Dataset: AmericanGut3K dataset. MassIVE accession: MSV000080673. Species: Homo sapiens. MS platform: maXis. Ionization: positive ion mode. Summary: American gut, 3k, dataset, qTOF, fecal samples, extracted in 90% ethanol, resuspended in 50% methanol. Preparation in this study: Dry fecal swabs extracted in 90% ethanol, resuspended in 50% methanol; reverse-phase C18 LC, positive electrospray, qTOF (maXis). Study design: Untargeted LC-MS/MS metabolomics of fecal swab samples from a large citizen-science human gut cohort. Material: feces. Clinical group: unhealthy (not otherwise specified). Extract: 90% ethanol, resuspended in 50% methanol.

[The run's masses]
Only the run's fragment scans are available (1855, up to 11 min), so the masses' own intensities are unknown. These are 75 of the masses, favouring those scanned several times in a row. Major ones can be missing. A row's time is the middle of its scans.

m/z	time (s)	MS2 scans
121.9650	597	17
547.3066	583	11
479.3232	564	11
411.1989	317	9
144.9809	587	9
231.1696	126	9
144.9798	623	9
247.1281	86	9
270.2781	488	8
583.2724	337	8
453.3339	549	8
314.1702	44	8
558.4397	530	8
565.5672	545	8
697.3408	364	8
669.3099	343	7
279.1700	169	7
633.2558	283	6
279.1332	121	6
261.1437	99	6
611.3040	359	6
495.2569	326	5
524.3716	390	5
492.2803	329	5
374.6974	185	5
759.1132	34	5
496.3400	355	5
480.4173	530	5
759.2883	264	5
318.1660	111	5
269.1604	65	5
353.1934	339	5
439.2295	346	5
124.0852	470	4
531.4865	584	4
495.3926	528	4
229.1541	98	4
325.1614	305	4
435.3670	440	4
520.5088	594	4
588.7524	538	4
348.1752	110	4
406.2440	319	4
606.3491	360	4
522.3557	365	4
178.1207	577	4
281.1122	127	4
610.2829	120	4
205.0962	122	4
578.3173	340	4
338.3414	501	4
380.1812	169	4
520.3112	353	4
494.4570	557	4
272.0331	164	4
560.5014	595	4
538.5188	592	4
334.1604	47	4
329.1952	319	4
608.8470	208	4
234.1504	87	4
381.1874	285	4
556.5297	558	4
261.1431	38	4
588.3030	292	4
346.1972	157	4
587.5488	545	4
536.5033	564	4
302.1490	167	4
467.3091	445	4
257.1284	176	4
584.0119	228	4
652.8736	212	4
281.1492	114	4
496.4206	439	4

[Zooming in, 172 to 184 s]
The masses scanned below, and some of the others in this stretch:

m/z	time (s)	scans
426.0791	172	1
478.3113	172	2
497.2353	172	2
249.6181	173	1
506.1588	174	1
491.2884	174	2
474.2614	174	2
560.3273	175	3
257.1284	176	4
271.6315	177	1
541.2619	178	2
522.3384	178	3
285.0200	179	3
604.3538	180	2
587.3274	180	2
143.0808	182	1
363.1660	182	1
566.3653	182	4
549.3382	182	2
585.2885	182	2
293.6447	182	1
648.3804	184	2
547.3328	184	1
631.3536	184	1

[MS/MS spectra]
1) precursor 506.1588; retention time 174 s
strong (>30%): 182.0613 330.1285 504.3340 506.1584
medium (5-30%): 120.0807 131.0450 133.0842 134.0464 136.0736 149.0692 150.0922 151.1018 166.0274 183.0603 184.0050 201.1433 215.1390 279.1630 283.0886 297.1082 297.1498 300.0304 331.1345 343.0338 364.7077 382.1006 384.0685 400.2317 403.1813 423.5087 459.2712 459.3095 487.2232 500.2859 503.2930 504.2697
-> Fragments with one fitting formula: 120.0807 C8H10N+. Commonly read as 120.0807 (phenylalanine immonium), though other structures fit.

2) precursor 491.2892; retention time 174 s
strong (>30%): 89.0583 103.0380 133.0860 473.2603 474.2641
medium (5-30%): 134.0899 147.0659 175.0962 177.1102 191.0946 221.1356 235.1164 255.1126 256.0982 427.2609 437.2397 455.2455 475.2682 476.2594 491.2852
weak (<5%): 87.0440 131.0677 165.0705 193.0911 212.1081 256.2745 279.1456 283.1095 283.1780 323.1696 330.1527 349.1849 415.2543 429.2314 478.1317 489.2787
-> Ion formula probably C28H44O5P+. This spectrum alone may not be enough to confirm it.

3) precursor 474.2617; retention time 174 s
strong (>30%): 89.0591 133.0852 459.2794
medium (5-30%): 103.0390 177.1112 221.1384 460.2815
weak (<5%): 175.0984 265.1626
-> Fragments with one fitting formula: 103.0390 C4H7O3+, 89.0591 C4H9O2+. Commonly read as 89.0591 (polyethylene glycol unit), though other structures fit.

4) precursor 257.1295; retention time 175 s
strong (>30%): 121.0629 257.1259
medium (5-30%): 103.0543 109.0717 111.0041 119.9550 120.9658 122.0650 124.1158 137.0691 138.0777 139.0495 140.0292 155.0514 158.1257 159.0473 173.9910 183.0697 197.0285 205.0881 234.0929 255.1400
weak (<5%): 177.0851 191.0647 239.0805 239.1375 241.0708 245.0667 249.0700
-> Ion formula probably C15H17N2O2+. This scan alone may not settle the call. Much of the strong signal is not assigned to this ion.

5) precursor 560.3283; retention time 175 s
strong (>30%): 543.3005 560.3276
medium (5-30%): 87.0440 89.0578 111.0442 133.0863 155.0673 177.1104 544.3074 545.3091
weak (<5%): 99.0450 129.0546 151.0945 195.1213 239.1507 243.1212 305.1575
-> C24H50NO13+; most likely C24H46O13 as [M+NH4]+. No structure assigned.
Peak formulas, by exact mass: 87.0440 C4H7O2+; 111.0442 C6H7O2+; 133.0863 C6H13O3+; 305.1575 C14H25O7+; 543.3005 C24H47O13+; 560.3276 C24H50NO13+ (precursor)

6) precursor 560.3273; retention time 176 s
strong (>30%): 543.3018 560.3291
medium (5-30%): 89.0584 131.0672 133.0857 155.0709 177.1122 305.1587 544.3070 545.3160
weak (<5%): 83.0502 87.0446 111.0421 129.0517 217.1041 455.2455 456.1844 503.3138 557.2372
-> Ion formula probably C24H50NO13+.
Peak formulas, by exact mass: 87.0446 C4H7O2+; 89.0584 C4H9O2+; 133.0857 C6H13O3+; 305.1587 C14H25O7+; 543.3018 C24H47O13+; 560.3291 C24H50NO13+ (precursor)
Ranked candidates for C24H46O13 [M+NH4]+: OCCOCCOCCOCCOCCOC1COC2C(OCCOCCOCCOCCO)COC12 (in silico) (0.09); OCCOCCOCCOCCOCCOC=COC=COCCOCCOCCOCCOCCO (in silico) (0.04); O=C(O)CCCCC(=O)OCCOCCOCCOCCOCCOCCOCCOCCOCCO (0.03); none of these (0.84)

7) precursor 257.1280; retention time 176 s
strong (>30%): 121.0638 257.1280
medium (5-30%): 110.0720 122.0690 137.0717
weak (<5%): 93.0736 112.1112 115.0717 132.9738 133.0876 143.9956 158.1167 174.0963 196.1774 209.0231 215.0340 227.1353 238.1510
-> Ion formula probably C15H17N2O2+. This scan alone may not settle the call.
Peak formulas, by exact mass: 121.0638 C8H9O+; 257.1280 C15H17N2O2+ (precursor)

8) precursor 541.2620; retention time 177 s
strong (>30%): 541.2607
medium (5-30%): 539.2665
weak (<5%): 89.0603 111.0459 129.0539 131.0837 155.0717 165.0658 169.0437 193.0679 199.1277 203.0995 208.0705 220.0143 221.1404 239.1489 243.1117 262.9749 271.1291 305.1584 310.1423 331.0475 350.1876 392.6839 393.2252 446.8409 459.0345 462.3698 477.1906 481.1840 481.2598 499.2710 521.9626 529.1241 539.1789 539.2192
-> Ion formula probably C22H46KO12+. This scan alone may not settle the call.

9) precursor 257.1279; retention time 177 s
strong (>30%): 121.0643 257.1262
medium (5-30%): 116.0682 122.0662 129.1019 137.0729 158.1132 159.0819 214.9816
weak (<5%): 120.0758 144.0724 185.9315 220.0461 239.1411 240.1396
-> Ion formula probably C15H17N2O2+.
Peak formulas, by exact mass: 121.0643 C8H9O+; 257.1262 C15H17N2O2+ (precursor)

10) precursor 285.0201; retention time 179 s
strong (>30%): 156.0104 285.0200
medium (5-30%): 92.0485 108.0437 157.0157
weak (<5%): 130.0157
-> Sulfachloropyridazine, C10H9ClN4O2S, [M+H]+, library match (level 2). SMILES Nc1ccc(S(=O)(=O)Nc2ccc(Cl)nn2)cc1 The spectrum does not separate it from Sulfaclozine (Nc1ccc(S(=O)(=O)Nc2cncc(Cl)n2)cc1).
Peak formulas, by exact mass: 92.0485 C6H6N+; 108.0437 C6H6NO+; 130.0157 C4H5ClN3+; 156.0104 C6H6NO2S+; 285.0200 C10H10ClN4O2S+ (precursor)

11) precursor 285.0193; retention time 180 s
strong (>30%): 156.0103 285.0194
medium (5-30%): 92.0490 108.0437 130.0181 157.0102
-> Likely Sulfachloropyridazine, Nc1ccc(S(=O)(=O)Nc2ccc(Cl)nn2)cc1 (C10H9ClN4O2S, [M+H]+). Likely class: Benzene and substituted derivatives.
Peak formulas, by exact mass: 92.0490 C6H6N+ (*c1ccc(N)cc1); 108.0437 C6H6NO+; 156.0103 C6H6NO2S+ (*S(=O)(=O)c1ccc(N)cc1); 285.0194 C10H10ClN4O2S+ (precursor)
Ranked candidates for C10H9ClN4O2S [M+H]+: Sulfachloropyridazine, Nc1ccc(S(=O)(=O)Nc2ccc(Cl)nn2)cc1 (0.89); Sulfaclozine, Nc1ccc(S(=O)(=O)Nc2cncc(Cl)n2)cc1 (0.04); none of these (0.07)

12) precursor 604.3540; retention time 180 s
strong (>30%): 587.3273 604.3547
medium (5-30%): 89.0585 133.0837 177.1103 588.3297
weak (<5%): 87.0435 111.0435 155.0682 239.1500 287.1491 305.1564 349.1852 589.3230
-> C26H54NO14+; most likely C26H50O14 as [M+NH4]+. No structure assigned.
Peak formulas, by exact mass: 87.0435 C4H7O2+; 89.0585 C4H9O2+; 111.0435 C6H7O2+; 305.1564 C14H25O7+; 587.3273 C26H51O14+; 604.3547 C26H54NO14+ (precursor)

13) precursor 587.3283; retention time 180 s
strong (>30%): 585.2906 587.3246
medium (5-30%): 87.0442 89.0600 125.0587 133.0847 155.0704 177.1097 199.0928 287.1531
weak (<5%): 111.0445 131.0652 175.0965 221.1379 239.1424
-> Appears at about the same time as scan 12, and together they fit one molecule, C26H50O14, as [M+NH4]+ there and [M+H]+ here. The ion is then C26H51O14+.

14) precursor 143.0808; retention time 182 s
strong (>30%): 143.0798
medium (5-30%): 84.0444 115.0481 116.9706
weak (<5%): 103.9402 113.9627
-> Precursor loses C2H4 to 115.0481. Fragments with one fitting formula: 84.0444 C4H6NO+. Commonly read as 84.0444 (glutamate or glutamine fragment), though other structures fit.

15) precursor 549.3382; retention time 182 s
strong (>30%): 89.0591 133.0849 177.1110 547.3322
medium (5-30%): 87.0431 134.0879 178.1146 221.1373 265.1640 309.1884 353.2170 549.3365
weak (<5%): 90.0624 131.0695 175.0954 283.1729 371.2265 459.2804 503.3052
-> Fragments with one fitting formula: 89.0591 C4H9O2+, 87.0431 C4H7O2+. Commonly read as 89.0591 (polyethylene glycol unit), though other structures fit.

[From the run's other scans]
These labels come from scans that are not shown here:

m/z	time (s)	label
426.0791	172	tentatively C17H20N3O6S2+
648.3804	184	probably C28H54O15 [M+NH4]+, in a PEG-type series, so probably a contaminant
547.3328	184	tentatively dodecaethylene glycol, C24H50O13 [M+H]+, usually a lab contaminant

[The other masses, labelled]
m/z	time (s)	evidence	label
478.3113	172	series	likely a PEG-type polymer or detergent, one of a series with steps of C2H4O
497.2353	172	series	likely a PEG-type polymer or detergent, one of a series with steps of C2H4O
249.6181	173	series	likely a PEG-type polymer or detergent, one of a series with steps of C2H4O
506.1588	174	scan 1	unknown
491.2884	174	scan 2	tentatively C28H44O5P+
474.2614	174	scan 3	unknown
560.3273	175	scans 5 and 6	probably C24H46O13 [M+NH4]+, in a PEG-type series, so probably a contaminant
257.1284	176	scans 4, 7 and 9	tentatively C15H17N2O2+ (the spectrum may be mixed)
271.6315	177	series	likely a PEG-type polymer or detergent, one of a series with steps of C2H4O
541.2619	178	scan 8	tentatively C22H46KO12+, in a PEG-type series, so probably a contaminant
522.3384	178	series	likely a PEG-type polymer or detergent, one of a series with steps of C2H4O
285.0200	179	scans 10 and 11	putatively Sulfachloropyridazine or an isomer, C10H9ClN4O2S [M+H]+, often an added standard
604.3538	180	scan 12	probably C26H50O14 [M+NH4]+, in a PEG-type series, so probably a contaminant
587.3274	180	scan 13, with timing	probably [M+H]+ of the molecule that gives 604.3538 (C26H50O14), in a PEG-type series, so probably a contaminant
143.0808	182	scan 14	unknown
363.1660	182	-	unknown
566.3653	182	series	likely a PEG-type polymer or detergent, one of a series with steps of C2H4O
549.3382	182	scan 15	unknown
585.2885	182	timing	probably [M+K]+ of the molecule that gives 547.3328 (tentatively dodecaethylene glycol), usually a lab contaminant
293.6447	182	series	likely a PEG-type polymer or detergent, one of a series with steps of C2H4O
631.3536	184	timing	probably [M+H]+ of the molecule that gives 648.3804 (C28H54O15), in a PEG-type series, so probably a contaminant

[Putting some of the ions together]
- At 180 s, 2 masses probably come from one molecule, C26H50O14, in a PEG-type series, so probably a contaminant: 604.3538 [M+NH4]+ and 587.3274 [M+H]+.
- At 184 s, 2 masses probably come from one molecule, C28H54O15, in a PEG-type series, so probably a contaminant: 648.3804 [M+NH4]+ and 631.3536 [M+H]+.
- At 184 s, 2 masses probably come from one molecule, tentatively dodecaethylene glycol (C24H50O13), usually a lab contaminant: 547.3328 [M+H]+ and 585.2885 [M+K]+.